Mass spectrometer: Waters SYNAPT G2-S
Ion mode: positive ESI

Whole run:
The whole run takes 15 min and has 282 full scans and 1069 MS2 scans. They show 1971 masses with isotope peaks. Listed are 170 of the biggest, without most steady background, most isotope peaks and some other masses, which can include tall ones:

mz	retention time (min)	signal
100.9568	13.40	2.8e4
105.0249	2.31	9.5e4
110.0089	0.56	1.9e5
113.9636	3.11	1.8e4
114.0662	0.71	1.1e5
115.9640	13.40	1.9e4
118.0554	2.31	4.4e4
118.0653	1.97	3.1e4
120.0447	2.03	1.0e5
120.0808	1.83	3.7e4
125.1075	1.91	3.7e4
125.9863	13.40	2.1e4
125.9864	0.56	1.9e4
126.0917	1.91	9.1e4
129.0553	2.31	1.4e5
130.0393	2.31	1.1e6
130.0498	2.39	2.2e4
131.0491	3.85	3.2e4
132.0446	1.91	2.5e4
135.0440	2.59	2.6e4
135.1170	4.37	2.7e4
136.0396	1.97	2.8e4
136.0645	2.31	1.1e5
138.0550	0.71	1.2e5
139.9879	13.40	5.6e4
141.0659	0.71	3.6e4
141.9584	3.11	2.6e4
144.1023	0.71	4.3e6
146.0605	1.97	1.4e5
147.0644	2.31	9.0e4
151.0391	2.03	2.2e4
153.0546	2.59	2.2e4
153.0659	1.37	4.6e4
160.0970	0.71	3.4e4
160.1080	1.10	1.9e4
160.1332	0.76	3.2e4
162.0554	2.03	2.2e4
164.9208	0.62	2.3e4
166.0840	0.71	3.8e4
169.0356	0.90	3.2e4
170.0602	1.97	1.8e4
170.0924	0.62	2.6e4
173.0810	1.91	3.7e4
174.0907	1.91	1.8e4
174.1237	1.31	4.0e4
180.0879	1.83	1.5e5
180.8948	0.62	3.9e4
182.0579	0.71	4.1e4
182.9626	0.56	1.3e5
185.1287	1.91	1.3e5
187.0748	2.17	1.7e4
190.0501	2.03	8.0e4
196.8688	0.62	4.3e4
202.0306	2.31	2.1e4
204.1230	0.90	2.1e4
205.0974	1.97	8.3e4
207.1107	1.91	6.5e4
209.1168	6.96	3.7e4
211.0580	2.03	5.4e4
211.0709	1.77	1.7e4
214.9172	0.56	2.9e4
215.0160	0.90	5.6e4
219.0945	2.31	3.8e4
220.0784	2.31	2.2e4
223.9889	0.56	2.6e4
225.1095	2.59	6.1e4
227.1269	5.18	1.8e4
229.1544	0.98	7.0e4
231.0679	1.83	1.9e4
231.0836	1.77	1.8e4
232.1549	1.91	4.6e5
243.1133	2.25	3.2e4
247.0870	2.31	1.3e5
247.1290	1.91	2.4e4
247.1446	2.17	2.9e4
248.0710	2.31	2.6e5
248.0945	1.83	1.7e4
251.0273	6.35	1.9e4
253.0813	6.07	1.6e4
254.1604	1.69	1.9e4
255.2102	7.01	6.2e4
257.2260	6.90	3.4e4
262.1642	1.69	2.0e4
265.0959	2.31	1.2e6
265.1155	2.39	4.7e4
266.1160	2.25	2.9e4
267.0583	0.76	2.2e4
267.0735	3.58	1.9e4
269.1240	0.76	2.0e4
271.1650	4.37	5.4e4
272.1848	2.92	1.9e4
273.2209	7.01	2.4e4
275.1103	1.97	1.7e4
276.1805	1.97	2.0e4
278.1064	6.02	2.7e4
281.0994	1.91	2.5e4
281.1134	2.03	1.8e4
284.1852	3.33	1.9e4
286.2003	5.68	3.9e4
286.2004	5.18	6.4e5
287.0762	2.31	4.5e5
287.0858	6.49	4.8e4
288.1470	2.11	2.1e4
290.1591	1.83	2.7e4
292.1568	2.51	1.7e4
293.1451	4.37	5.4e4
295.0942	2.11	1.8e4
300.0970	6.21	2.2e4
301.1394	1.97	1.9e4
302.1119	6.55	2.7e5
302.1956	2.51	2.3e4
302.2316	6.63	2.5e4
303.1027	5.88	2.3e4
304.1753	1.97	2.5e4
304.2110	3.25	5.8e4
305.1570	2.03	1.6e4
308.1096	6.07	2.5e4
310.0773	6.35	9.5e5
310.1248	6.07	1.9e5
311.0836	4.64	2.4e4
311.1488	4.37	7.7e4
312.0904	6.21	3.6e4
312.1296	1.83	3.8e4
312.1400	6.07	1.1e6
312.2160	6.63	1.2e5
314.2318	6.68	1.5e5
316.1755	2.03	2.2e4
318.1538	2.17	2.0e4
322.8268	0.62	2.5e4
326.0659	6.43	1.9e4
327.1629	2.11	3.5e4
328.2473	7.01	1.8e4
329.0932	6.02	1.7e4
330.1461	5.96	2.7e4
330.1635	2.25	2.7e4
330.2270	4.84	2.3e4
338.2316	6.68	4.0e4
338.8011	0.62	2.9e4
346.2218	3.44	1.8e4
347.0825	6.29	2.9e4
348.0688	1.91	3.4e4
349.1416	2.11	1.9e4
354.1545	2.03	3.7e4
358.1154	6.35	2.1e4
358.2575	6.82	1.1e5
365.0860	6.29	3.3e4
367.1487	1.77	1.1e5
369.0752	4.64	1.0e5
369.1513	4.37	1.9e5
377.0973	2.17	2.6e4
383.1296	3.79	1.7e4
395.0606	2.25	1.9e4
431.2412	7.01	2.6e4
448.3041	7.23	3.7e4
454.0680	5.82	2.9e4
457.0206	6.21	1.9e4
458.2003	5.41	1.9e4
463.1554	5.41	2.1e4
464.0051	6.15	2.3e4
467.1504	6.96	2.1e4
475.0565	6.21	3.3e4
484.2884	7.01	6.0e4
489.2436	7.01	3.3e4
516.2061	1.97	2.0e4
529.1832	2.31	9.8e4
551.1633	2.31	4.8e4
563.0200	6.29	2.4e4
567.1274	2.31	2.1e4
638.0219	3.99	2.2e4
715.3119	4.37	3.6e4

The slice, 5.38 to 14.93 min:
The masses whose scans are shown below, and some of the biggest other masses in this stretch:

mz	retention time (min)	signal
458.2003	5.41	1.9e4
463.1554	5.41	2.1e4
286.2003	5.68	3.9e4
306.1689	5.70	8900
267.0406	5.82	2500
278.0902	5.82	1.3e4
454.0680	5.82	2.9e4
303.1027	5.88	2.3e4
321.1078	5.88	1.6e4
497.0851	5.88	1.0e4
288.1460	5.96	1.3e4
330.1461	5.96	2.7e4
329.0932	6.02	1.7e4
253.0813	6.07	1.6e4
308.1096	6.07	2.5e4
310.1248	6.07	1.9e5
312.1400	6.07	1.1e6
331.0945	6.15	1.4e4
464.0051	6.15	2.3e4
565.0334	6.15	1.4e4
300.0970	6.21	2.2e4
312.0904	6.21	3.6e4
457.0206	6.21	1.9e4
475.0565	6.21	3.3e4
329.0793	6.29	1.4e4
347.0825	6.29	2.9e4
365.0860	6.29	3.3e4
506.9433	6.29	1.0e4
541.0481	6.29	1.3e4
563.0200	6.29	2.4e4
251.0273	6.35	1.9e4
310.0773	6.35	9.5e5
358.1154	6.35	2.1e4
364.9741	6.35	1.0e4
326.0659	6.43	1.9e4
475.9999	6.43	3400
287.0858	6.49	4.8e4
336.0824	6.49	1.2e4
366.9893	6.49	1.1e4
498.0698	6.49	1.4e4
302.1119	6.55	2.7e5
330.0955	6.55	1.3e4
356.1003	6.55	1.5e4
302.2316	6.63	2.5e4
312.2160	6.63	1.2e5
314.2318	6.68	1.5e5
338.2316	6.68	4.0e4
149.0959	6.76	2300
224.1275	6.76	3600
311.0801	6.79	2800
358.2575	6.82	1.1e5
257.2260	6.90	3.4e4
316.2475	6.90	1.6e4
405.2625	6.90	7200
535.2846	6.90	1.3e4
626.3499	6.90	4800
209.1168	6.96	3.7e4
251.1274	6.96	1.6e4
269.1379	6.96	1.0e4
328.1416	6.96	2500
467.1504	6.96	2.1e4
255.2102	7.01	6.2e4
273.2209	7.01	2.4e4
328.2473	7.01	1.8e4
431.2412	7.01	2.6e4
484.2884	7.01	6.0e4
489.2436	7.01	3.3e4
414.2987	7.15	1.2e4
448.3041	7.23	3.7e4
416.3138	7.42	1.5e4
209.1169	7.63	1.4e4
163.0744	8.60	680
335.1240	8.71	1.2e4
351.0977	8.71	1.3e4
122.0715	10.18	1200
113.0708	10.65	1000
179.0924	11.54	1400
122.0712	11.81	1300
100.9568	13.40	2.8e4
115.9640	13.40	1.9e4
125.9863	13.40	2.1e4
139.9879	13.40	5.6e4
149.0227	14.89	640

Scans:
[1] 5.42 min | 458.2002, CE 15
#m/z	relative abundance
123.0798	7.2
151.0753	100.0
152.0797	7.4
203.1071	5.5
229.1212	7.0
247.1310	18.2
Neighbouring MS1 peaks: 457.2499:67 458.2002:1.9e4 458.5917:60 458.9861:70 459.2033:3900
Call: C21H32NO10+; most likely C21H28O10 as [M+NH4]+. No structure assigned.
Assigned peaks: 123.0798 C8H11O+ | 151.0753 C9H11O2+ | 203.1071 C13H15O2+ | 229.1212 C15H17O2+ | 247.1310 C15H19O3+
Ranked candidates for C21H28O10 [M+NH4]+: gamma-CEHC glucuronide, Cc1c(OC2OC(C(=O)O)C(O)C(O)C2O)cc2c(c1C)OC(C)(CCC(=O)O)CC2 0.45 | other 0.55

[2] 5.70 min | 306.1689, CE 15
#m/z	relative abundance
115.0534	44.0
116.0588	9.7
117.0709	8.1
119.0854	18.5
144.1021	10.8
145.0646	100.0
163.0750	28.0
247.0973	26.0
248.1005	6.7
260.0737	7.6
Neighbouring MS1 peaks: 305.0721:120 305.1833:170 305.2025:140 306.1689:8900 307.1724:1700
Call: Ion formula C17H24NO4+; adduct and structure open.
Assigned peaks: 115.0534 C9H7+ (C8H17NO4 lost) | 117.0709 C9H9+ (C8H15NO4 lost) | 119.0854 C9H11+ (C8H13NO4 lost) | 144.1021 C7H14NO2+ (C10H10O2 lost) | 145.0646 C10H9O+ (C7H15NO3 lost) | 163.0750 C10H11O2+ (C7H13NO2 lost) | 247.0973 C14H15O4+ (C3H9N lost)

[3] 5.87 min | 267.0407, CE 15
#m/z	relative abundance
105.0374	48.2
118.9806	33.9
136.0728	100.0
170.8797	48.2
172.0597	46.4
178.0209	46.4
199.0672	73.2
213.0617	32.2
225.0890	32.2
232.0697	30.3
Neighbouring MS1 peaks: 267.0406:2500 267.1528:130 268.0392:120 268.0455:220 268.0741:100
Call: Best ion formula, uncertain: C14H12KO3+. Another ion of the same compound would help confirm this. Some main peaks are unassigned, so the spectrum may be mixed.

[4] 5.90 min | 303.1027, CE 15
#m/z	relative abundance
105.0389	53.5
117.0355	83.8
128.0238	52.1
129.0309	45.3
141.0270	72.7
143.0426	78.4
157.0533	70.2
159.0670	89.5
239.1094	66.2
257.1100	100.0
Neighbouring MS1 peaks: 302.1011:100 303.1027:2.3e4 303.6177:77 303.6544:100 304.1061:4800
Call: Unassigned.

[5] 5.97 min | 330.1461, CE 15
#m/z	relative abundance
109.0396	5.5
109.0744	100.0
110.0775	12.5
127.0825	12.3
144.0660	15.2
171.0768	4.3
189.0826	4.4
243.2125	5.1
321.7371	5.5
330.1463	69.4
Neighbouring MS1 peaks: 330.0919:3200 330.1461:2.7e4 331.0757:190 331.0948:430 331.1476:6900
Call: Best ion formula, uncertain: C17H25KNO3+. Another ion of the same compound would help confirm this.

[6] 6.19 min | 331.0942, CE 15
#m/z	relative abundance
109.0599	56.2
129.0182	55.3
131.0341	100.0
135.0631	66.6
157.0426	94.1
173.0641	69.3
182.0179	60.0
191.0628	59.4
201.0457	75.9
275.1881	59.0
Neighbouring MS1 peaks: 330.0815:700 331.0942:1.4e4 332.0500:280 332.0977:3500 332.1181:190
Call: Best ion formula, uncertain: C16H20KO5+. Another ion of the same compound would help confirm this. Some main peaks are unassigned, so the spectrum may be mixed.

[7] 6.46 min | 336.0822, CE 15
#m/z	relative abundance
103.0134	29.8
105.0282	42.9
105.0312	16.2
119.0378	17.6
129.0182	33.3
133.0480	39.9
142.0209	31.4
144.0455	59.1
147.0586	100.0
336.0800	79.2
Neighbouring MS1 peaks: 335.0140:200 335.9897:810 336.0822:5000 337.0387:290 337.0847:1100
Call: Ion C15H15FN3O3S+; neutral C15H14FN3O3S, RDBE 10; structure open.
Assigned peaks: 103.0134 C2H3N2O3+ | 105.0282 C2H5N2O3+ | 129.0182 C6H6FS+ | 133.0480 C6H10FS+ | 147.0586 C5H11N2OS+ (C10H4FNO2 lost) | 336.0800 C15H15FN3O3S+ precursor

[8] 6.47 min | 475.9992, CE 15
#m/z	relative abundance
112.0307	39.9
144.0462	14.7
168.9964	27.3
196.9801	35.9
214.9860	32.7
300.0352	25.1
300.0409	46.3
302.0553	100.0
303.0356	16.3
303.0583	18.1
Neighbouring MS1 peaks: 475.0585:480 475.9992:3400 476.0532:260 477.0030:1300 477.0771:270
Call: Not annotated.

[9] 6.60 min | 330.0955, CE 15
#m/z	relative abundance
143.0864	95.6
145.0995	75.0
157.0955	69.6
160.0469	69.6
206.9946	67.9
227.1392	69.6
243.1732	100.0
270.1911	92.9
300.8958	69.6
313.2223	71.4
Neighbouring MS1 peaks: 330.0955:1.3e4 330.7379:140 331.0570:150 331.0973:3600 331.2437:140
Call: Fragments with one fitting formula: 143.0864 C11H11+.

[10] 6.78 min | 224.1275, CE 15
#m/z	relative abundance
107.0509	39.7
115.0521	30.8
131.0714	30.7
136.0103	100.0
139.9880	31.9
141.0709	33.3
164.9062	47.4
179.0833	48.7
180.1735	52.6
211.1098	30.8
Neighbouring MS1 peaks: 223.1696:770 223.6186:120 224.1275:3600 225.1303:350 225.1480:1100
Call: Best ion formula, uncertain: C12H18NO3+. This scan alone may not settle the call. Some main peaks are unassigned, so the spectrum may be mixed.

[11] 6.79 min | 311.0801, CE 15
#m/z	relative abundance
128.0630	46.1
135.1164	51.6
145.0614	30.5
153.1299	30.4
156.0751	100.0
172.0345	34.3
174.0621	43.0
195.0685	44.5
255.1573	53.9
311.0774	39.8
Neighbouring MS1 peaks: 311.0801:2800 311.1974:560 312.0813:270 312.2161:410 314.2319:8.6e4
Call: Best ion formula, uncertain: C12H15N4O4S+.

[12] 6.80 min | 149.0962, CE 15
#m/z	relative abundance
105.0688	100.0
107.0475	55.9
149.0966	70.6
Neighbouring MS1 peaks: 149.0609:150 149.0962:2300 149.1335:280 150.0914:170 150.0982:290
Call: Best ion formula, uncertain: C10H13O+. May be an in-source fragment.
Assigned peaks: 105.0688 C8H9+ (C2H4O lost) | 149.0966 C10H13O+ precursor

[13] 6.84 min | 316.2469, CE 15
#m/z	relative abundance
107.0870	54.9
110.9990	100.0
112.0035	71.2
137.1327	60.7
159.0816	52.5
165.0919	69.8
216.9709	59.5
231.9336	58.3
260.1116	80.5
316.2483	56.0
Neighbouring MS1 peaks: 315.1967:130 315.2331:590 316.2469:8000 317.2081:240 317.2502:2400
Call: Best ion formula, uncertain: C17H34NO4+. This scan alone may not settle the call. Some main peaks are unassigned, so the spectrum may be mixed.

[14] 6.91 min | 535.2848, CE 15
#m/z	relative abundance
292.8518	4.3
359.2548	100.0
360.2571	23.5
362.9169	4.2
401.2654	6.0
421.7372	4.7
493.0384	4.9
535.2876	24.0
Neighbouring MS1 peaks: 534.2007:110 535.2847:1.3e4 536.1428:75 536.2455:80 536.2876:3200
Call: C27H44NaO9+; most likely C27H44O9 as [M+Na]+. No structure assigned. This scan alone may not settle the call.
Assigned peaks: 359.2548 C21H36NaO3+ (C6H8O6 lost) | 535.2876 C27H44NaO9+ precursor
Ranked candidates for C27H44O9 [M+Na]+: Pregnanetriol 3a-O-b-glucuronide, CC(O)C1(O)CCC2C3CCC4CC(OC5OC(C(=O)O)C(O)C(O)C5O)CCC4(C)C3CCC21C 0.08 | CC(O)C1CCC2C3CC(O)C4CC(OC5OC(C(=O)O)C(O)C(O)C5O)CCC4(C)C3CCC12C 0.04 | other 0.88

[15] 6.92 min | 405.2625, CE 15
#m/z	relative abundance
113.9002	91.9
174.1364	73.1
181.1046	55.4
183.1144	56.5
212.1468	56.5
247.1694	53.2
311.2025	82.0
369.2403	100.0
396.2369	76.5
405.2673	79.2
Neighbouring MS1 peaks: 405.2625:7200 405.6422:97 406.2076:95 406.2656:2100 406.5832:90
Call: Best ion formula, uncertain: C24H37O5+. Some main peaks are unassigned, so the spectrum may be mixed.

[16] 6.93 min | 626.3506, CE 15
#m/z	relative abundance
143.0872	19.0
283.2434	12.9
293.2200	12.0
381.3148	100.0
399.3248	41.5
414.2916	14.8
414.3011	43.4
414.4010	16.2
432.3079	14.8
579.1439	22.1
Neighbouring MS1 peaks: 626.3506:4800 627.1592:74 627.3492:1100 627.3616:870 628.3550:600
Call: C32H52NO11+; most likely C32H51NO11 as [M+H]+. No structure assigned. This scan alone may not settle the call.
Assigned peaks: 283.2434 C21H31+ | 381.3148 C27H41O+ | 399.3248 C27H43O2+ | 414.3011 C26H40NO3+
Ranked candidates for C32H51NO11 [M+H]+: Glycochenodeoxycholic acid 3-glucuronide, CC(CCC(=O)NCC(=O)O)C1CCC2C3C(O)CC4CC(OC5OC(C(=O)O)C(O)C(O)C5O)CCC4(C)C3CCC12C 0.15 | CC(CCC(=O)NCC(=O)O)C1CCC2C3CCC4CC(OC5OC(C(=O)O)C(O)C(O)C5O)CCC4(C)C3CC(O)C12C (in silico) 0.10 | other 0.75

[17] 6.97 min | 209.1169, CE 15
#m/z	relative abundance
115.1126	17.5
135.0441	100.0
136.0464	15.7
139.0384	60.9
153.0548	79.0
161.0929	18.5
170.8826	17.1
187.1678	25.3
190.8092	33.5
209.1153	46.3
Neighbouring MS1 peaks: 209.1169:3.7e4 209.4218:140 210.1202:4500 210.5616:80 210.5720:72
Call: Ion formula C12H17O3+; adduct and structure open.
Assigned peaks: 135.0441 C8H7O2+ (C4H10O lost) | 139.0384 C7H7O3+ (C5H10 lost) | 153.0548 C8H9O3+ (C4H8 lost) | 209.1153 C12H17O3+ precursor

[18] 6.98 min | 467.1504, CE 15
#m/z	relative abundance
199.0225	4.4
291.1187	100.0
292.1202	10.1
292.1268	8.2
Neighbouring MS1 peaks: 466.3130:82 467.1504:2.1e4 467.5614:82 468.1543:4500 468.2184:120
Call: Best ion formula, uncertain: C20H28NaO11+. This scan alone may not settle the call.
Assigned peaks: 291.1187 C14H20NaO5+ (C6H8O6 lost)

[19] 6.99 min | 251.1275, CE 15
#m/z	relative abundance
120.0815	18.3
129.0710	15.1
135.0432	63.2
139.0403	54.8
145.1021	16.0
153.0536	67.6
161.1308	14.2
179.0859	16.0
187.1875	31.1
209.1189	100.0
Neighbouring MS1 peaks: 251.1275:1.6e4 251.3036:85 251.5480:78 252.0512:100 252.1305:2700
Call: Tentative formulas, best first: C14H19O4+ 0.79. The first would be C14H18O4 as [M+H]+. Under C14H19O4+: peaks explained: 209.1189 C12H17O3+, 179.0859 C14H11+, 153.0536 C8H9O3+, 145.1021 C11H13+, 139.0403 C7H7O3+, 135.0432 C8H7O2+, 129.0710 C10H9+.

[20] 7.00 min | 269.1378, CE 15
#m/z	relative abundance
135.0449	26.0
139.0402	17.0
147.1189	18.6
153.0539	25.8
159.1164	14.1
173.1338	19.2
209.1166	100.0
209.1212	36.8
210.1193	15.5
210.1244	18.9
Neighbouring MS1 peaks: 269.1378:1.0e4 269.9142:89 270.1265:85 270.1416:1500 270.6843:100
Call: Best ion formula, uncertain: C14H21O5+.
Assigned peaks: 135.0449 C8H7O2+ (C6H14O3 lost) | 139.0402 C7H7O3+ (C7H14O2 lost) | 153.0539 C8H9O3+ (C6H12O2 lost) | 159.1164 C12H15+ (C2H6O5 lost) | 173.1338 C13H17+ (CH4O5 lost) | 209.1166 C12H17O3+ (C2H4O2 lost)

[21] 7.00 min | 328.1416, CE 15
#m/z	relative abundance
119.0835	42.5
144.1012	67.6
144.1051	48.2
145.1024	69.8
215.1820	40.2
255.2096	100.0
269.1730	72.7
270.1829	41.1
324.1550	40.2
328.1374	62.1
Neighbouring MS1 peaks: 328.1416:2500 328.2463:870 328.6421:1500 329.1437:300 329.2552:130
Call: Fragments with one fitting formula: 145.1024 C11H13+. The spectrum may be mixed.

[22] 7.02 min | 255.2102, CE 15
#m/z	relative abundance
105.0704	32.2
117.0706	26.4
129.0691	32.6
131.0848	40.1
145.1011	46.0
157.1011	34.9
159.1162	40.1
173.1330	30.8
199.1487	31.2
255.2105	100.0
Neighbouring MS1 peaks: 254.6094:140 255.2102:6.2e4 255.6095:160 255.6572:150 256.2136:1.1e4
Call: Ion formula C19H27+; adduct and structure open.
Assigned peaks: 105.0704 C8H9+ (C11H18 lost) | 117.0706 C9H9+ (C10H18 lost) | 129.0691 C10H9+ (C9H18 lost) | 131.0848 C10H11+ (C9H16 lost) | 145.1011 C11H13+ (C8H14 lost) | 157.1011 C12H13+ (C7H14 lost) | 159.1162 C12H15+ (C7H12 lost) | 173.1330 C13H17+ (C6H10 lost) | 199.1487 C15H19+ (C4H8 lost) | 255.2105 C19H27+ precursor

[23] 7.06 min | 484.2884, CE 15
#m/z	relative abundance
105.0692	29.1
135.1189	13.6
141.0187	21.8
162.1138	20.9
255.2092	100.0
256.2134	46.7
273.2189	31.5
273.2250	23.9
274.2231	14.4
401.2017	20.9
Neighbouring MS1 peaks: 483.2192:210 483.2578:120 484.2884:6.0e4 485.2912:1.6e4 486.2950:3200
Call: Best ion formula, uncertain: C25H42NO8+.
Assigned peaks: 105.0692 C8H9+ | 141.0187 C6H5O4+ | 162.1138 C7H16NO3+ | 255.2092 C19H27+

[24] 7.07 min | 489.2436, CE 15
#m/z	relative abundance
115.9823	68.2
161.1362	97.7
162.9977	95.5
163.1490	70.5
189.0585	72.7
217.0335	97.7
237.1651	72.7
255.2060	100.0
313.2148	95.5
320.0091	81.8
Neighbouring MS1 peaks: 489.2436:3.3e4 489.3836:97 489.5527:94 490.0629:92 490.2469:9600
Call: Best ion formula, uncertain: C25H38NaO8+. This scan alone may not settle the call.

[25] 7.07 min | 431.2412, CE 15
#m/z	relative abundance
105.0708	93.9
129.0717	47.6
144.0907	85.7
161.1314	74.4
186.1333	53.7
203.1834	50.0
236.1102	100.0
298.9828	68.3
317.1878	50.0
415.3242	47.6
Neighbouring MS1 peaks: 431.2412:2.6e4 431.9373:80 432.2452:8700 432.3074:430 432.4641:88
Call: Ion formula C25H35O6+; adduct and structure open. This scan alone may not settle the call. Some main peaks are unassigned, so the spectrum may be mixed.

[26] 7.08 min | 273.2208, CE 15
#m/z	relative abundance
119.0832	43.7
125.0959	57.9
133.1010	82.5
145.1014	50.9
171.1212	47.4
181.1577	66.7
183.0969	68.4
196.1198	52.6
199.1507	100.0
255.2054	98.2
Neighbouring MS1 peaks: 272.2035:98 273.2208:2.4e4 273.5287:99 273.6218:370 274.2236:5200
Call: Best ion formula, uncertain: C19H29O+. Some main peaks are unassigned, so the spectrum may be mixed.

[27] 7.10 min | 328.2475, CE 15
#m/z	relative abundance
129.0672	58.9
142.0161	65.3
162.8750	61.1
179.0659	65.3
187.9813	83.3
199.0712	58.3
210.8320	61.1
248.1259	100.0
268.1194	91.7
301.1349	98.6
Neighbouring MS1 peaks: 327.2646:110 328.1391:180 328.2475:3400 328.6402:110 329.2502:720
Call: Best ion formula, uncertain: C18H34NO4+. This scan alone may not settle the call. Some main peaks are unassigned, so the spectrum may be mixed.

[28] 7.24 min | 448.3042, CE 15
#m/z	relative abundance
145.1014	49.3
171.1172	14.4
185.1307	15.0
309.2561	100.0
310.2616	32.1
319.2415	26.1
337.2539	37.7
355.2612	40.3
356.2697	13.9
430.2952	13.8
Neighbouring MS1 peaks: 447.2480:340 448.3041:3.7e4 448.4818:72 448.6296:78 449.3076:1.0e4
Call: C26H42NO5+; most likely C26H41NO5 as [M+H]+. No structure assigned. Likely class: Steroids and steroid derivatives.
Assigned peaks: 145.1014 C11H13+ | 171.1172 C13H15+ | 309.2561 C23H33+ (C3H9NO5 lost) | 319.2415 C24H31+ | 337.2539 C24H33O+ | 355.2612 C24H35O2+ (C2H7NO3 lost) | 430.2952 C26H40NO4+ (H2O lost)
Ranked candidates for C26H41NO5 [M+H]+: CC(CCC(=O)NCC(=O)O)C1CCC2C3CCC4CC(O)CCC4(C)C3CC(=O)C12C (in silico) 0.12 | other 0.88

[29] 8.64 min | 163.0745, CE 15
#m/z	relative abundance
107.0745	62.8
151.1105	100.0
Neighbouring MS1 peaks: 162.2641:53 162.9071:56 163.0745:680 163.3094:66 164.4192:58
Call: Ion formula C10H11O2+; adduct and structure open. This scan alone may not settle the call. Some main peaks are unassigned, so the spectrum may be mixed. The spectrum may be mixed.

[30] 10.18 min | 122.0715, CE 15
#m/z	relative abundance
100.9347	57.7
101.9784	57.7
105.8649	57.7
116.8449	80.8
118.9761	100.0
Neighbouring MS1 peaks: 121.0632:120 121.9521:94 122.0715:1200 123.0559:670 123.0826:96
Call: Best ion formula, uncertain: C6H8N3+. Another ion of the same compound would help confirm this. Some main peaks are unassigned, so the spectrum may be mixed. The spectrum may be mixed.

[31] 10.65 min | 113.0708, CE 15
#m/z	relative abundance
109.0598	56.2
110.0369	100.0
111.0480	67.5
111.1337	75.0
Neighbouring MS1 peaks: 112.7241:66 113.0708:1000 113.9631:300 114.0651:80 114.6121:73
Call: Best ion formula, uncertain: C5H9N2O+. Some main peaks are unassigned, so the spectrum may be mixed. The spectrum may be mixed.

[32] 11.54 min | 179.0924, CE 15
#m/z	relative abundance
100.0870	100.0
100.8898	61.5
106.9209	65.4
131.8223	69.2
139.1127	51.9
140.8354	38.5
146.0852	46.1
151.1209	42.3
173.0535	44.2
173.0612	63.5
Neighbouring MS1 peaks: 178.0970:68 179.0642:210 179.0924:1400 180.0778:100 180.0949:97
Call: Best ion formula, uncertain: C8H11N4O+. Another ion of the same compound would help confirm this. Some main peaks are unassigned, so the spectrum may be mixed.

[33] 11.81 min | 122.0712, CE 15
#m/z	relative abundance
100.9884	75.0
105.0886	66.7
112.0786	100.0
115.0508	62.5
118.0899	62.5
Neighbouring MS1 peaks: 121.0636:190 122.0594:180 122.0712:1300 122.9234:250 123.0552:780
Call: Best ion formula, uncertain: C6H8N3+. May be an in-source fragment. Some main peaks are unassigned, so the spectrum may be mixed. The spectrum may be mixed.

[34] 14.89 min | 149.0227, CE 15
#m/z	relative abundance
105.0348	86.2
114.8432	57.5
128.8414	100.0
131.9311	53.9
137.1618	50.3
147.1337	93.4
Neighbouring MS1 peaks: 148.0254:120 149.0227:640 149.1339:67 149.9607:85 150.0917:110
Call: Best ion formula, uncertain: C8H5O3+. May be an in-source fragment. Some main peaks are unassigned, so the spectrum may be mixed.

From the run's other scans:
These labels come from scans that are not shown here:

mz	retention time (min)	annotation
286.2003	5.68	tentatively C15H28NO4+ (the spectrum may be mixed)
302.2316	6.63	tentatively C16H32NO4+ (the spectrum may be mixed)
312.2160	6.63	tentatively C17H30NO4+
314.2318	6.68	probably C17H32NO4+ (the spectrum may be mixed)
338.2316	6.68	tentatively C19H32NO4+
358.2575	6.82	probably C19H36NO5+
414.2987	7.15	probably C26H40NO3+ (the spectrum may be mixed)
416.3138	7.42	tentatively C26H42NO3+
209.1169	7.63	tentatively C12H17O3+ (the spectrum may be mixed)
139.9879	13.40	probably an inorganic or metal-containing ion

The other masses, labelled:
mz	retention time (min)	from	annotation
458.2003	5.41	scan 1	probably C21H28O10 [M+NH4]+
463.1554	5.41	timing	probably [M+Na]+ of the molecule that gives 458.2003 (C21H28O10)
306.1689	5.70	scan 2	C17H24NO4+
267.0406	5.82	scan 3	tentatively C14H12KO3+ (the spectrum may be mixed)
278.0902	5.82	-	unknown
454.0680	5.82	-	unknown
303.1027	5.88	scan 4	unknown
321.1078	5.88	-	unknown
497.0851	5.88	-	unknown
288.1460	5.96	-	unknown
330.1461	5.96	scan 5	tentatively C17H25KNO3+
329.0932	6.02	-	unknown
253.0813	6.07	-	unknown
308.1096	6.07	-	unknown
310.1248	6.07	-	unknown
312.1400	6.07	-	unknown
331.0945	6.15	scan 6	tentatively C16H20KO5+ (the spectrum may be mixed)
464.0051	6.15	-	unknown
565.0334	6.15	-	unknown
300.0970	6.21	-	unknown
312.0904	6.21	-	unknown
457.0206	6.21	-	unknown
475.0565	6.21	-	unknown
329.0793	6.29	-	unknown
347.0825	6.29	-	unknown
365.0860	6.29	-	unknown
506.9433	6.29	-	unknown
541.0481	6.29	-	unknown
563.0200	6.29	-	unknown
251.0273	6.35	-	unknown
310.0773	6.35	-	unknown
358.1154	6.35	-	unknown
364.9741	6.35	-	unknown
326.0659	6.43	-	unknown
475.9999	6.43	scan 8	unknown
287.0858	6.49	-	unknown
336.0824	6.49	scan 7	C15H15FN3O3S+
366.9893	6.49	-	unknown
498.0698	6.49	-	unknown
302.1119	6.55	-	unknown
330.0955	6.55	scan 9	unknown
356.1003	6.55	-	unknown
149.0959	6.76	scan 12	tentatively C10H13O+
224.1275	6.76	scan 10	tentatively C12H18NO3+ (the spectrum may be mixed)
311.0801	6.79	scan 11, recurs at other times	tentatively C12H15N4O4S+ (perhaps background, or a peak's tail)
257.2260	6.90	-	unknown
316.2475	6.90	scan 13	tentatively C17H34NO4+ (the spectrum may be mixed)
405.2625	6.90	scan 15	tentatively C24H37O5+ (the spectrum may be mixed)
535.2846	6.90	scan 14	probably C27H44O9 [M+Na]+
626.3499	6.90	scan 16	probably C32H51NO11 [M+H]+
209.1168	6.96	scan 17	C12H17O3+
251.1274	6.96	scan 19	unknown
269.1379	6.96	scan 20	tentatively C14H21O5+
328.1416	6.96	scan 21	unknown
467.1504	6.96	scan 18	tentatively C20H28NaO11+
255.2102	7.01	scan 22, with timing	C19H27+, probably an in-source fragment of the molecule that gives 484.2884 (tentatively C25H42NO8+)
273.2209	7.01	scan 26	tentatively C19H29O+ (the spectrum may be mixed)
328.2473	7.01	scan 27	tentatively C18H34NO4+ (the spectrum may be mixed)
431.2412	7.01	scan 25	probably C25H35O6+ (the spectrum may be mixed)
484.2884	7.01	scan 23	tentatively C25H42NO8+
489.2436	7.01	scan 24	tentatively C25H38NaO8+
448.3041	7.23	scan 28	probably C26H41NO5 [M+H]+
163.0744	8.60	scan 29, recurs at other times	probably C10H11O2+ (the spectrum may be mixed) (perhaps background, or a peak's tail)
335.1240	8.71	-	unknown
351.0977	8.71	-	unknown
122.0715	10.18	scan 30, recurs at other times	tentatively C6H8N3+ (the spectrum may be mixed) (perhaps background, or a peak's tail)
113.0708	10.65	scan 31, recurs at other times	tentatively C5H9N2O+ (the spectrum may be mixed) (perhaps background, or a peak's tail)
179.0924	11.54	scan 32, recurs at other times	tentatively C8H11N4O+ (the spectrum may be mixed) (perhaps background, or a peak's tail)
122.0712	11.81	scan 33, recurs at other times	tentatively C6H8N3+ (the spectrum may be mixed) (perhaps background, or a peak's tail)
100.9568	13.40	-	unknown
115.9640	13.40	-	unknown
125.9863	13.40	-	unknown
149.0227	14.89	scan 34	tentatively C8H5O3+ (the spectrum may be mixed)

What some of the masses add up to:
- At 5.41 min, 2 masses probably come from one molecule, C21H28O10: 458.2003 [M+NH4]+ and 463.1554 [M+Na]+.